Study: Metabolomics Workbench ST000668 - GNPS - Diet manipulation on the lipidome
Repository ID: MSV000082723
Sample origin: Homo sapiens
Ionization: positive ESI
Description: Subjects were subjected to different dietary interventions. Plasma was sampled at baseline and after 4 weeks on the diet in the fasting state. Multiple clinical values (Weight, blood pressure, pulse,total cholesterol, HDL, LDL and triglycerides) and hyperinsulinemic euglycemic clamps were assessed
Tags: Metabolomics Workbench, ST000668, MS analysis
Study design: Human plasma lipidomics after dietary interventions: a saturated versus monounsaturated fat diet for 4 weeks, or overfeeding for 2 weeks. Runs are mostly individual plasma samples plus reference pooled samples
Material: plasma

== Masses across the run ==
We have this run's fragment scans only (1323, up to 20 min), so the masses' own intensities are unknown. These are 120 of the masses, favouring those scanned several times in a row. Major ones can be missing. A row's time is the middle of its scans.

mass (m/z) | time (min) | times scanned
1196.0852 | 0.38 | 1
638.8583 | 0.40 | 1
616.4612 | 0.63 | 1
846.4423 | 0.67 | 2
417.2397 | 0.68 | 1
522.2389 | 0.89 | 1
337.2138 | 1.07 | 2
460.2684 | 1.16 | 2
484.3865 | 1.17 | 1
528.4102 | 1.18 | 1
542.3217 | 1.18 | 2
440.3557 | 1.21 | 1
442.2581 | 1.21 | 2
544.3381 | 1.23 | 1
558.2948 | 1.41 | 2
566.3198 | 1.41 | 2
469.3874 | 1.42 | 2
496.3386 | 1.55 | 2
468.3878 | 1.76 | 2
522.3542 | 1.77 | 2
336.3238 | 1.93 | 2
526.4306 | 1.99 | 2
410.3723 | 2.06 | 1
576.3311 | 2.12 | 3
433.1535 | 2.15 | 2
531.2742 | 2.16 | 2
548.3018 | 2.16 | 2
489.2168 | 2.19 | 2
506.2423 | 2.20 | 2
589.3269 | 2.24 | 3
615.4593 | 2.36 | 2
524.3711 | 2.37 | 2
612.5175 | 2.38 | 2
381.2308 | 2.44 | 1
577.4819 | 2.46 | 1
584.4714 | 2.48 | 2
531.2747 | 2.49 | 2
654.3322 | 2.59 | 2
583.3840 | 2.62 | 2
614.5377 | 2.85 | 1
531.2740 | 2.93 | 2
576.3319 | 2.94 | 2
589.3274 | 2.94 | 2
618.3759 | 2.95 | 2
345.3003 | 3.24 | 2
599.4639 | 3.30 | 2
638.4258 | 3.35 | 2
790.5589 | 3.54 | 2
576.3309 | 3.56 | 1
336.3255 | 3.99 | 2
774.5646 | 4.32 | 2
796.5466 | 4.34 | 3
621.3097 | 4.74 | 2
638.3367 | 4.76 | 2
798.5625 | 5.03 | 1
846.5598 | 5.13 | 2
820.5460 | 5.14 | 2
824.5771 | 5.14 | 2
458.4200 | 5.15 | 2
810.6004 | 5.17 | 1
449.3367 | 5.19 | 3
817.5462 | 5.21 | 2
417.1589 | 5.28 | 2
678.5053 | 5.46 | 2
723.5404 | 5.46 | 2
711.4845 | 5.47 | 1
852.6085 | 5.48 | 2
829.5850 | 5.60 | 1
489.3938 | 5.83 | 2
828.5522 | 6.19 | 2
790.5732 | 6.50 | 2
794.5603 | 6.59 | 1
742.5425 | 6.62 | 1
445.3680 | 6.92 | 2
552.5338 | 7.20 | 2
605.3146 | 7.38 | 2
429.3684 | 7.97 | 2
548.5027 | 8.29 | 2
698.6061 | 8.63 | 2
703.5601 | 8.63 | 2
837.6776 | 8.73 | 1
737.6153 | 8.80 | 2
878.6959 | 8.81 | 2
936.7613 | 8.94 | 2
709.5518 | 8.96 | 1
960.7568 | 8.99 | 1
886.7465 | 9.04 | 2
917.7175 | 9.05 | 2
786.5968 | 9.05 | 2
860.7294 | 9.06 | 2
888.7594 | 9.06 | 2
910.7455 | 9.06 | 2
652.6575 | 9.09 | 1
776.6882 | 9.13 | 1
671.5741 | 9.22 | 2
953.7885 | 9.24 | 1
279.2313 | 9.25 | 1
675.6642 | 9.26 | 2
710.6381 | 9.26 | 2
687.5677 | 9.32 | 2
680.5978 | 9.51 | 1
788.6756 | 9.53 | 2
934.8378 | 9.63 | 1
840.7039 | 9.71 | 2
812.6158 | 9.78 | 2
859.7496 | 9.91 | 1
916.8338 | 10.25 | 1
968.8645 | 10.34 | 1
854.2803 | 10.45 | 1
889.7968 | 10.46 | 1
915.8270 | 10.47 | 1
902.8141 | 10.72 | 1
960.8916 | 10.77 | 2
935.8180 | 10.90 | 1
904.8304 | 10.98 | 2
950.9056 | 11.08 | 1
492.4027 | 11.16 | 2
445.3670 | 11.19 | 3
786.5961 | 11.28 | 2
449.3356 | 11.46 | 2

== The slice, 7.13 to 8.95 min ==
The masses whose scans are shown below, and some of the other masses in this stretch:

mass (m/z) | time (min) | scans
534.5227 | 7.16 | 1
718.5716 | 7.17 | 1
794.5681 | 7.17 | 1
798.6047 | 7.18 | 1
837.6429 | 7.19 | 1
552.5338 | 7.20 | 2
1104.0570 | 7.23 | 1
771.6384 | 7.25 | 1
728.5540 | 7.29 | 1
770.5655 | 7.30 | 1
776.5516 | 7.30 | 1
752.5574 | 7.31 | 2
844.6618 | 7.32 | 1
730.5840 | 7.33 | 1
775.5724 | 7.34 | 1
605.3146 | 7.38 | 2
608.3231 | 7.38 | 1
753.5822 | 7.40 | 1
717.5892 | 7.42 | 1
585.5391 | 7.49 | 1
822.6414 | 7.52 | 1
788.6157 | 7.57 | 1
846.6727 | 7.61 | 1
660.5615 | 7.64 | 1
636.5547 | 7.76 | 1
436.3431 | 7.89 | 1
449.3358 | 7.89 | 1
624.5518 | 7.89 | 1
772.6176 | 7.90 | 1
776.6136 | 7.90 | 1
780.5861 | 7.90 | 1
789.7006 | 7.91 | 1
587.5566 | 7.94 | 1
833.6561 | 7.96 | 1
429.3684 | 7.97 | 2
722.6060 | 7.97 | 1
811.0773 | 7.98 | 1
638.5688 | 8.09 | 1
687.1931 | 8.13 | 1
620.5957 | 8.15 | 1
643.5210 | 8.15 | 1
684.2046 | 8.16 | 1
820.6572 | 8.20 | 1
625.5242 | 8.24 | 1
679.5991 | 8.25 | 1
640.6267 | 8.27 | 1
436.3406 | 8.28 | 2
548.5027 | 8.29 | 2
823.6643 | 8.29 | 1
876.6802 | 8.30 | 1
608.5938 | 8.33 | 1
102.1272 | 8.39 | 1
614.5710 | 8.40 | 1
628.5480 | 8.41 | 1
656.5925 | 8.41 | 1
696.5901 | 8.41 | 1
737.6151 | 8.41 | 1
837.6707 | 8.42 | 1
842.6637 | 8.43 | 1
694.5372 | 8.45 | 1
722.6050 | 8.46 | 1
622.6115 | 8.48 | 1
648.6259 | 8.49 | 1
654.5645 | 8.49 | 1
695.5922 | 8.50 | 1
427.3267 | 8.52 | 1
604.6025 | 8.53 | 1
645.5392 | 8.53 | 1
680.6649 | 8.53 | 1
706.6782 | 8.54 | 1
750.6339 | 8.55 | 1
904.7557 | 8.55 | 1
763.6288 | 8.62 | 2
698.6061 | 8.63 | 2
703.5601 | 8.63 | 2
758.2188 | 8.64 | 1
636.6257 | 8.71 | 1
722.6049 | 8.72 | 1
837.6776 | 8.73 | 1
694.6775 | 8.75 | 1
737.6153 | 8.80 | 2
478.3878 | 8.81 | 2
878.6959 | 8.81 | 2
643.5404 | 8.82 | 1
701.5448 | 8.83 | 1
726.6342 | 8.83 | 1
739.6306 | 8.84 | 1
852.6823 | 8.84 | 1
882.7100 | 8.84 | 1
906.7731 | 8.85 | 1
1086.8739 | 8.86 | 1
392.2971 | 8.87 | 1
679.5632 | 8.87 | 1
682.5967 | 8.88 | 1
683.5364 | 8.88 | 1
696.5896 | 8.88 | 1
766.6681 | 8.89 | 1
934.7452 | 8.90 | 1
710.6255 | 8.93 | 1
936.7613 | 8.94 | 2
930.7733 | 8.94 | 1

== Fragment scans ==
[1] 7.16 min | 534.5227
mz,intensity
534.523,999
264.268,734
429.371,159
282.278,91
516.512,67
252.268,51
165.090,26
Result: Ion formula C35H68NO2+; adduct and structure open. Class: Sphingolipids.
Peaks:
  534.523: C35H68NO2+ precursor
  516.512: C35H66NO+ (H2O lost)
  282.278: C18H36NO+
  264.268: C18H34N+
  252.268: C17H34N+

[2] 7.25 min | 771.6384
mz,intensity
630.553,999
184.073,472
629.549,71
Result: Ion formula probably C44H88N2O6P+.

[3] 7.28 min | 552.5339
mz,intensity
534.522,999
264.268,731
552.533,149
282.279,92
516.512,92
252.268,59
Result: Cer 18:1;O2/17:0, C35H69NO3, [M+H]+; ceramide by its class-specific fragments. Double-bond positions are not determined.
Peaks:
  552.533: C35H70NO3+ precursor
  534.522: C35H68NO2+ (H2O lost)
  516.512: C35H66NO+ (2 H2O lost)
  282.279: C18H36NO+
  264.268: C18H34N+
  252.268: C17H34N+

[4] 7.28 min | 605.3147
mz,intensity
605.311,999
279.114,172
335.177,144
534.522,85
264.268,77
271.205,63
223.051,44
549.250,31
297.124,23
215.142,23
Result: [M+H]+ of C33H50O6P2, probably Bis (2,4-di-tert-butylphenyl) pentaerythritol diphosphite, CC(C)(C)c1ccc(OP2OCC3(CO2)COP(Oc2ccc(C(C)(C)C)cc2C(C)(C)C)OC3)c(C(C)(C)C)c1. Class: Benzene and substituted derivatives.
Peaks:
  605.311: C33H51O6P2+ precursor
  549.250: C29H43O6P2+ (C4H8 lost)
  335.177: C19H28O3P+
  279.114: C15H20O3P+
  271.205: C19H27O+
  223.051: C11H12O3P+
  215.142: C15H19O+
Possible structures for C33H50O6P2 [M+H]+ (probability):
  Bis (2,4-di-tert-butylphenyl) pentaerythritol diphosphite, CC(C)(C)c1ccc(OP2OCC3(CO2)COP(Oc2ccc(C(C)(C)C)cc2C(C)(C)C)OC3)c(C(C)(C)C)c1, p=74%
  other, p=26%

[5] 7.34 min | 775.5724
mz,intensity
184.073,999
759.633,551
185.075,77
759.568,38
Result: C45H80N2O6P+; most likely C45H79N2O6P as [M+H]+. No structure assigned. Class: Sphingolipids.
Peaks:
  184.073: C5H15NO4P+

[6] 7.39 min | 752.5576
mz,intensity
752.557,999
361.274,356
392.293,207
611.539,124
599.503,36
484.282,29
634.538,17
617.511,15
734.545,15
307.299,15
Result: [M+H]+ of PE O-38:5, C43H78NO7P.
Peaks:
  752.557: C43H79NO7P+ precursor
  734.545: C43H77NO6P+ (H2O lost)
  611.539: C41H71O3+ (C2H8NO4P lost)
  599.503: C39H67O4+ (C4H12NO3P lost)
  484.282: C25H43NO6P+
  361.274: C23H37O3+
  307.299: C21H39O+

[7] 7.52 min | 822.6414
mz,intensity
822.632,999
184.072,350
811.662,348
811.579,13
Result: C48H89NO7P+; most likely C48H88NO7P as [M+H]+. No structure assigned. Class: Glycerophospholipids.
Peaks:
  822.632: C48H89NO7P+ precursor
  184.072: C5H15NO4P+

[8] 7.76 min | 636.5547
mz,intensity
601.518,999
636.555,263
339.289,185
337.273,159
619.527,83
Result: C39H74NO5+; most likely C39H70O5 as [M+NH4]+. No structure assigned. Class: Glycerolipids.
Peaks:
  636.555: C39H74NO5+ precursor
  619.527: C39H71O5+ (NH3 lost)
  601.518: C39H69O4+ (H2O + NH3 lost)
  339.289: C21H39O3+
  337.273: C21H37O3+

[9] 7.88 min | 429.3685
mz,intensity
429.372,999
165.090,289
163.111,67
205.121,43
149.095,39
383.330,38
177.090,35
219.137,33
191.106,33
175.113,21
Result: Ion formula C29H49O2+; adduct and structure open. Class: Prenol lipids.
Peaks:
  429.372: C29H49O2+ precursor
  383.330: C27H43O+ (C2H6O lost)
  219.137: C14H19O2+
  191.106: C12H15O2+
  177.090: C11H13O2+
  165.090: C10H13O2+
  163.111: C11H15O+
Possible structures for C29H48O2 [M+H]+ (probability):
  Cc1c(C)c2c(c(C)c1O)CCC(C)(C=CCC(C)CCCC(C)CCCC(C)C)O2, p=26%
  other, p=74%

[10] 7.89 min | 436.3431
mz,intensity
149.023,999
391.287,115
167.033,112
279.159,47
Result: C26H46NO4+; most likely C26H42O4 as [M+NH4]+. No structure assigned. Class: Benzene and substituted derivatives. A better scan would help confirm this.
Peaks:
  279.159: C16H23O4+ (C10H23N lost)
  167.033: C8H7O4+
  149.023: C8H5O3+

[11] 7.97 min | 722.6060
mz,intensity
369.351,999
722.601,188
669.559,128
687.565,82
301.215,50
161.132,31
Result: [M+NH4]+ of CE 20:4;O2, C47H76O4.
Peaks:
  722.601: C47H80NO4+ precursor
  669.559: C47H73O2+ (2 H2O + NH3 lost)
  369.351: C27H45+
  301.215: C20H29O2+

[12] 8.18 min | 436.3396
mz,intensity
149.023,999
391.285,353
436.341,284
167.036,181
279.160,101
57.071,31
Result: C26H46NO4+; most likely C26H42O4 as [M+NH4]+. No structure assigned. Class: Benzene and substituted derivatives. A better scan would help confirm this.
Peaks:
  436.341: C26H46NO4+ precursor
  391.285: C24H39O4+ (C2H7N lost)
  279.160: C16H23O4+ (C10H23N lost)
  149.023: C8H5O3+

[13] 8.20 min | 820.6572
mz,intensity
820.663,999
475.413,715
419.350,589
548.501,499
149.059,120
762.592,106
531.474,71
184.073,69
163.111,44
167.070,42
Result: Tentatively the lipid HexCer 41:1;O2 (C47H91NO8, [M+Na]+). This ion alone may not settle the call.
Peaks:
  820.663: C47H91NNaO8+ precursor
  167.070: C9H11O3+
  163.111: C11H15O+
  149.059: C9H9O2+

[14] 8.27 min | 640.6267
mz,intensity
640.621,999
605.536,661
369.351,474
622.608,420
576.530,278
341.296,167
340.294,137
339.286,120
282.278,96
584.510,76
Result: Ion formula C40H82NO4+; adduct and structure open. A better scan would help confirm this.

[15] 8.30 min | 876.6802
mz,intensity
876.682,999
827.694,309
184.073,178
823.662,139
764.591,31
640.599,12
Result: ether phosphatidylcholine; PC O-44:6; C52H94NO7P; [M+H]+.
Peaks:
  876.682: C52H95NO7P+ precursor
  823.662: C52H90NO4P+•
  764.591: C45H83NO6P+ (C7H12O lost)
  184.073: C5H15NO4P+

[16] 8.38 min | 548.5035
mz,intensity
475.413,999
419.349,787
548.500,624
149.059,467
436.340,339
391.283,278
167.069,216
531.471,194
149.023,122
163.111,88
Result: Likely Irganox 1076, CCCCCCCCCCCCCCCCCCOC(=O)CCc1cc(C(C)(C)C)c(O)c(C(C)(C)C)c1 or a close isomer (C35H62O3, [M+NH4]+). Class: Fatty Acyls.
Peaks:
  548.500: C35H66NO3+ precursor
  475.413: C31H55O3+ (C4H11N lost)
  419.349: C27H47O3+ (C8H19N lost)
  167.069: C9H11O3+
  163.111: C11H15O+
  149.059: C9H9O2+

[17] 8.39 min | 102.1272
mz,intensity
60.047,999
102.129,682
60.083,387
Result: Ion formula probably C6H16N+. Some main peaks are unassigned, so the spectrum may be mixed.

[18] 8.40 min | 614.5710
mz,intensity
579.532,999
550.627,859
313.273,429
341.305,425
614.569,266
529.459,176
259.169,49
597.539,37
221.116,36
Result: Level 3: DG 16:0_18:0 | C37H72O5 | [M+NH4]+. Branching and the place of the chain on the backbone are not determined.
Peaks:
  614.569: C37H76NO5+ precursor
  579.532: C37H71O4+ (H2O + NH3 lost)
  341.305: C21H41O3+
  313.273: C19H37O3+

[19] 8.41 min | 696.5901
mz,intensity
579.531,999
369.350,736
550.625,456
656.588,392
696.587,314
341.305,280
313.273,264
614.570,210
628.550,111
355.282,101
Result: Tentatively the lipid CE 18:3;O2 (C45H74O4, [M+NH4]+).
Peaks:
  696.587: C45H78NO4+ precursor
  579.531: C37H71O4+ (C8H7N lost)
  369.350: C27H45+
  355.282: C21H39O4+
  341.305: C21H41O3+
  313.273: C19H37O3+

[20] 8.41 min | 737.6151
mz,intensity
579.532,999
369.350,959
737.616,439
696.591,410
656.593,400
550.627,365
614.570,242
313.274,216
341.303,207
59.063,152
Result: Ranked ion formulas (unconfirmed): C40H86N2O7P+, score 0.33. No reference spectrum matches.

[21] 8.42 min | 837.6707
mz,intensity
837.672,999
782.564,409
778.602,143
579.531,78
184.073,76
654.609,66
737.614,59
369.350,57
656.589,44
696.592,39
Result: Ion formula probably C47H93N2NaO6P+. The selected precursor is its M+2 isotope peak.

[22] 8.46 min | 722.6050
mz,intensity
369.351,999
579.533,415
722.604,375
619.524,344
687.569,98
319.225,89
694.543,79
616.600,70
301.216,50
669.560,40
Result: Probably CE 20:4;O2, C47H76O4, as [M+NH4]+.
Peaks:
  722.604: C47H80NO4+ precursor
  687.569: C47H75O3+ (H2O + NH3 lost)
  669.560: C47H73O2+ (2 H2O + NH3 lost)
  619.524: C46H67+
  579.533: C37H71O4+ (C10H9N lost)
  369.351: C27H45+
  319.225: C20H31O3+
  301.216: C20H29O2+

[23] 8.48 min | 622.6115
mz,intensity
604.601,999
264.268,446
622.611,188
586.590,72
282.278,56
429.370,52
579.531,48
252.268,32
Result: Cer 18:1;O2/22:0, C40H79NO3, [M+H]+; ceramide by its class-specific fragments. Double-bond positions are not determined.
Peaks:
  622.611: C40H80NO3+ precursor
  604.601: C40H78NO2+ (H2O lost)
  586.590: C40H76NO+ (2 H2O lost)
  282.278: C18H36NO+
  264.268: C18H34N+

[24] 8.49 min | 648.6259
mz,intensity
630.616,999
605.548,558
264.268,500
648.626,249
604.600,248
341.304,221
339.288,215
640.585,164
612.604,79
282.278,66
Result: Lipid: Cer 18:1;O2/24:1 (C42H81NO3, [M+H]+). Double-bond positions are not determined.
Peaks:
  648.626: C42H82NO3+ precursor
  630.616: C42H80NO2+ (H2O lost)
  612.604: C42H78NO+ (2 H2O lost)
  604.600: C40H78NO2+ (C2H4O lost)
  341.304: C21H41O3+
  339.288: C21H39O3+
  282.278: C18H36NO+
  264.268: C18H34N+

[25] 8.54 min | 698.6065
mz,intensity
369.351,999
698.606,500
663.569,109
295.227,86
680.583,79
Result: C45H80NO4+; most likely C45H76O4 as [M+NH4]+. No structure assigned. Class: Steroids and steroid derivatives.
Peaks:
  698.606: C45H80NO4+ precursor
  663.569: C45H75O3+ (H2O + NH3 lost)
  369.351: C27H45+
  295.227: C18H31O3+

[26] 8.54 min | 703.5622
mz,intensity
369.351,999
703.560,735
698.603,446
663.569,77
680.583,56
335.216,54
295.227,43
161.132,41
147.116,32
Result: Elutes with scan 25, and the two masses fit one molecule, C45H76O4, as [M+NH4]+ there and [M+Na]+ here. So this ion is probably C45H76NaO4+.
Peaks:
  703.560: C45H76NaO4+ precursor
  295.227: C18H31O3+
  161.132: C12H17+

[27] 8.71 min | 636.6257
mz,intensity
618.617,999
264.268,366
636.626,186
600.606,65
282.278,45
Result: Level 3: Cer 18:1;O2/23:0 | C41H81NO3 | [M+H]+.
Peaks:
  636.626: C41H82NO3+ precursor
  618.617: C41H80NO2+ (H2O lost)
  600.606: C41H78NO+ (2 H2O lost)
  282.278: C18H36NO+
  264.268: C18H34N+

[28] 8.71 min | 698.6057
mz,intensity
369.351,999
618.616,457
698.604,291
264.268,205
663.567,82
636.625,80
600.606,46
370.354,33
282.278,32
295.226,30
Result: Ion formula C45H80NO4+; adduct and structure open. Class: Steroids and steroid derivatives.
Peaks:
  698.604: C45H80NO4+ precursor
  663.567: C45H75O3+ (H2O + NH3 lost)
  600.606: C41H78NO+ (C4H2O3 lost)
  369.351: C27H45+
  264.268: C18H34N+

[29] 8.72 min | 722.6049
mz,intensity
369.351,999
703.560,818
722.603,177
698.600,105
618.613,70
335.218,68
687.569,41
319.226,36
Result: C47H80NO4+; most likely C47H76O4 as [M+NH4]+. No structure assigned. Class: Steroids and steroid derivatives.
Peaks:
  722.603: C47H80NO4+ precursor
  687.569: C47H75O3+ (H2O + NH3 lost)
  369.351: C27H45+

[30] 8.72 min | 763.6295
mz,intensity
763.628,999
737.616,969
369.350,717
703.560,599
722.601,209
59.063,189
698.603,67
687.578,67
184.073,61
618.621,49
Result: Tentatively the lipid PC O-34:1 (C42H84NO7P, [M+NH4]+).
Peaks:
  763.628: C42H88N2O7P+ precursor
  737.616: C40H86N2O7P+ (C2H2 lost)
  722.601: C40H85NO7P+ (C2H3N lost)
  703.560: C40H80O7P+ (C2H8N2 lost)
  687.578: C39H80N2O5P+ (C3H8O2 lost)
  618.621: C41H80NO2+
  369.350: C27H45+
  184.073: C5H15NO4P+

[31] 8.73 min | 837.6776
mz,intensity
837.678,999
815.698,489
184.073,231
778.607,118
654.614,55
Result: Ion formula probably C47H95N2NaO6P+.

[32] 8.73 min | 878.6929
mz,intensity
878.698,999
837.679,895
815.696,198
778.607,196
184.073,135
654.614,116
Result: Ion formula probably C52H97NO7P+. A better scan would help confirm this.

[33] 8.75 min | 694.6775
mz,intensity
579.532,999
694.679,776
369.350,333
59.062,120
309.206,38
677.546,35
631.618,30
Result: Reads as inorganic or metal-containing ion. A better scan would help confirm this.

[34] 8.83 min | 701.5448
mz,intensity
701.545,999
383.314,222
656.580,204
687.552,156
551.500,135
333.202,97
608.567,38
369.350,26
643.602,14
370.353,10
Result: Ion formula probably C45H74NaO4+. This ion alone may not settle the call.
Peaks:
  701.545: C45H74NaO4+ precursor
  333.202: C18H30NaO4+

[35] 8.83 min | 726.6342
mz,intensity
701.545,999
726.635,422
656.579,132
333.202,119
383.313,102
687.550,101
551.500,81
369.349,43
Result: Ion formula probably C47H84NO4+. A better scan would help confirm this. Some main peaks are unassigned, so the spectrum may be mixed.

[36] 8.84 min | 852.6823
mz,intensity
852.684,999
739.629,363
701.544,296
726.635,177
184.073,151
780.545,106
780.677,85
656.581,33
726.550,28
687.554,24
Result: Ion formula probably C50H95NO7P+. A better scan would help confirm this.

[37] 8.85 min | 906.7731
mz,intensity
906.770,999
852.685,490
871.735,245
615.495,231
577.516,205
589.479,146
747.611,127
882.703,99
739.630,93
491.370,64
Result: Ion formula probably C55H104NO8+. Class: Glycerolipids.
Peaks:
  906.770: C55H104NO8+ precursor
  871.735: C55H99O7+ (H2O + NH3 lost)
  747.611: C46H83O7+ (C9H21NO lost)
  589.479: C37H65O5+
  577.516: C37H69O4+
  491.370: C30H51O5+

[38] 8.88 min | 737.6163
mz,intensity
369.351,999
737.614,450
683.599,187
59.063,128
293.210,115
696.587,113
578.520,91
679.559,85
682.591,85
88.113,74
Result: Ion formula probably C47H81N2O4+. This ion alone may not settle the call.
Peaks:
  737.614: C47H81N2O4+ precursor
  696.587: C45H78NO4+ (C2H3N lost)
  683.599: C45H79O4+ (C2H2N2 lost)
  369.351: C27H45+
  293.210: C18H29O3+

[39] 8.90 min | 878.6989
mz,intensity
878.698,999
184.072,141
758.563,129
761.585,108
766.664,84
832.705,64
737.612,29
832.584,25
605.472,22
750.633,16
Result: Level 3: PC O-44:5 | C52H96NO7P | [M+H]+.
Peaks:
  878.698: C52H97NO7P+ precursor
  761.585: C46H82O6P+ (C6H15NO lost)
  184.072: C5H15NO4P+

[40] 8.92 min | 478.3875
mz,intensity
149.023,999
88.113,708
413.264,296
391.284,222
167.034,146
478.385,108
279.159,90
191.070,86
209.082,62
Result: Ion formula probably C29H52NO4+. The call may need more than this one scan.
Peaks:
  478.385: C29H52NO4+ precursor
  391.284: C24H39O4+ (C5H13N lost)
  279.159: C16H23O4+ (C13H29N lost)
  191.070: C11H11O3+
  167.034: C8H7O4+
  149.023: C8H5O3+

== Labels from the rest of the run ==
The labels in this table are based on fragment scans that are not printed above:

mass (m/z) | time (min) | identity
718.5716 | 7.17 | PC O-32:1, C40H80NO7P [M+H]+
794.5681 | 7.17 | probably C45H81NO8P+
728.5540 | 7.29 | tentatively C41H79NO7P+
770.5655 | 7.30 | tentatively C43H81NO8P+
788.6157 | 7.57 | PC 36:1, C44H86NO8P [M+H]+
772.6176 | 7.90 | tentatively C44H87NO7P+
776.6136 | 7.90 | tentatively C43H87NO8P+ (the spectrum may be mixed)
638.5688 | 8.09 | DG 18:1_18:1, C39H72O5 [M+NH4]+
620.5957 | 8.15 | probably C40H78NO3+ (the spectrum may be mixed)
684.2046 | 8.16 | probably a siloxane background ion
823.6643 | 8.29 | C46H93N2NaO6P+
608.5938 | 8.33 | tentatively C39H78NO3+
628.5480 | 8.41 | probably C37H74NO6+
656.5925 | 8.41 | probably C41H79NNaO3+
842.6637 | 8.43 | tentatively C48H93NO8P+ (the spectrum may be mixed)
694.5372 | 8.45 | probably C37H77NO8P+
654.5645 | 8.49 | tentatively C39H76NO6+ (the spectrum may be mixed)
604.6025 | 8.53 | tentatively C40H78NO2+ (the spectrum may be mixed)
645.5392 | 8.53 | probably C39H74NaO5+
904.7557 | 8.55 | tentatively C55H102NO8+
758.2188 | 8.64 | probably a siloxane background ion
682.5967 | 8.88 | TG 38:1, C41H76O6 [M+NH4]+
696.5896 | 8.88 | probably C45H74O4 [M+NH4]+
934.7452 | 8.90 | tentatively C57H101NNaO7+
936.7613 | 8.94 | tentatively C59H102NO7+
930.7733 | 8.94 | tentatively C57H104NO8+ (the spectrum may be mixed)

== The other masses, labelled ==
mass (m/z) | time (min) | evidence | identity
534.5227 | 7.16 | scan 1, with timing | probably [M+H-H2O]+ of the molecule that gives 552.5338 (Cer 18:1;O2/17:0)
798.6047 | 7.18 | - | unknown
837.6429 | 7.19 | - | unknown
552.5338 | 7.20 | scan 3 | Cer 18:1;O2/17:0, C35H69NO3 [M+H]+
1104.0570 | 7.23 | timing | probably [2M+H]+ of the molecule that gives 552.5338 (Cer 18:1;O2/17:0)
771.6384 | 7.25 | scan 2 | tentatively C44H88N2O6P+
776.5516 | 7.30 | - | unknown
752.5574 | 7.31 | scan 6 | PE O-38:5, C43H78NO7P [M+H]+
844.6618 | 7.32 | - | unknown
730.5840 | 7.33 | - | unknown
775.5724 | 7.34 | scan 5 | probably C45H79N2O6P [M+H]+
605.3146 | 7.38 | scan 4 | likely Bis (2,4-di-tert-butylphenyl) pentaerythritol diphosphite, C33H50O6P2 [M+H]+, usually a lab contaminant
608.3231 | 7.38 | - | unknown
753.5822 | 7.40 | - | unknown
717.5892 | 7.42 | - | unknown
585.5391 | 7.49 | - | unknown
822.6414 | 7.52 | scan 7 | probably C48H88NO7P [M+H]+
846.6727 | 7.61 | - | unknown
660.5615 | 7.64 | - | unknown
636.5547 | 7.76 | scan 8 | probably C39H70O5 [M+NH4]+
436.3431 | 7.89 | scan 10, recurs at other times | probably C26H42O4 [M+NH4]+ (perhaps background, or a peak's tail)
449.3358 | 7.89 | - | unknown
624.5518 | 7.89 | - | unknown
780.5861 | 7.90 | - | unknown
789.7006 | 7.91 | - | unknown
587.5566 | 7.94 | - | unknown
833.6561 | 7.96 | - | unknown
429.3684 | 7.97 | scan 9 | C29H49O2+
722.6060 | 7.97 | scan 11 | CE 20:4;O2, C47H76O4 [M+NH4]+
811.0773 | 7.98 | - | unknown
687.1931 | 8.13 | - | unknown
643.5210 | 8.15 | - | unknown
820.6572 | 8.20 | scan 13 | tentatively HexCer 41:1;O2, C47H91NO8 [M+Na]+
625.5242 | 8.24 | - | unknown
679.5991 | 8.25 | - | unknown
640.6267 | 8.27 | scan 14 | probably C40H82NO4+
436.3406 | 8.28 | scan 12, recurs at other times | probably C26H42O4 [M+NH4]+ (perhaps background, or a peak's tail)
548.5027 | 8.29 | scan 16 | likely Irganox 1076 or an isomer, C35H62O3 [M+NH4]+, usually a lab contaminant
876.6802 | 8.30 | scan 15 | PC O-44:6, C52H94NO7P [M+H]+
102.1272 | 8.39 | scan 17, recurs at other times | tentatively C6H16N+ (the spectrum may be mixed) (perhaps background, or a peak's tail)
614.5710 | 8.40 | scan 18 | DG 16:0_18:0, C37H72O5 [M+NH4]+
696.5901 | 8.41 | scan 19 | tentatively CE 18:3;O2, C45H74O4 [M+NH4]+
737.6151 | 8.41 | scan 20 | unknown
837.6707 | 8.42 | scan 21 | perhaps an isotope peak of C47H93N2NaO6P+
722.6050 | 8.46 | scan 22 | likely CE 20:4;O2, C47H76O4 [M+NH4]+
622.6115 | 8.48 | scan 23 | Cer 18:1;O2/22:0, C40H79NO3 [M+H]+
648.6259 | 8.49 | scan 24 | Cer 18:1;O2/24:1, C42H81NO3 [M+H]+
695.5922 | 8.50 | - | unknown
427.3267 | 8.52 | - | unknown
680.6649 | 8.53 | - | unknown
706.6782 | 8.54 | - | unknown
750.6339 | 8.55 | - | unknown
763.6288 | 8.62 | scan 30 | tentatively PC O-34:1, C42H84NO7P [M+NH4]+
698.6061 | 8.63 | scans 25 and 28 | probably C45H76O4 [M+NH4]+
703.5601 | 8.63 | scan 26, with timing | probably [M+Na]+ of the molecule that gives 698.6061 (C45H76O4)
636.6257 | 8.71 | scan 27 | Cer 18:1;O2/23:0, C41H81NO3 [M+H]+
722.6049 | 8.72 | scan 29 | probably C47H76O4 [M+NH4]+
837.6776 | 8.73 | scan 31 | tentatively C47H95N2NaO6P+
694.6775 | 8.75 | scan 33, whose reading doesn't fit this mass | unknown
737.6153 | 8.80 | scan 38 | tentatively C47H81N2O4+
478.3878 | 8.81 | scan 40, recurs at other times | tentatively C29H52NO4+ (perhaps background, or a peak's tail)
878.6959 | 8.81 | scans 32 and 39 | PC O-44:5, C52H96NO7P [M+H]+
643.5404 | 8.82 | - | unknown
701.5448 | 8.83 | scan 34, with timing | probably [M+Na]+ of the molecule that gives 696.5896 (C45H74O4)
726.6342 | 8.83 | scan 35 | tentatively C47H84NO4+ (the spectrum may be mixed)
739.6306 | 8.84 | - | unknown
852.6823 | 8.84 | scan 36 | tentatively C50H95NO7P+
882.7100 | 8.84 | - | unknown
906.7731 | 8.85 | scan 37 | tentatively C55H104NO8+
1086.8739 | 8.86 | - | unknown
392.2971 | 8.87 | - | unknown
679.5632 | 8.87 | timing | probably [M+H]+ of the molecule that gives 696.5896 (C45H74O4)
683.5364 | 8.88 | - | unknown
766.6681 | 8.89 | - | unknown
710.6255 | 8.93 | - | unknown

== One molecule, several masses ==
- At 7.20 min, 3 masses probably come from one molecule, Cer 18:1;O2/17:0 (C35H69NO3): 552.5338 [M+H]+, 534.5227 [M+H-H2O]+ and 1104.0570 [2M+H]+.
- At 8.63 min, 2 masses probably come from one molecule, C45H76O4: 698.6061 [M+NH4]+ and 703.5601 [M+Na]+.
- At 8.88 min, 3 masses probably come from one molecule, C45H74O4: 696.5896 [M+NH4]+, 679.5632 [M+H]+ and 701.5448 [M+Na]+.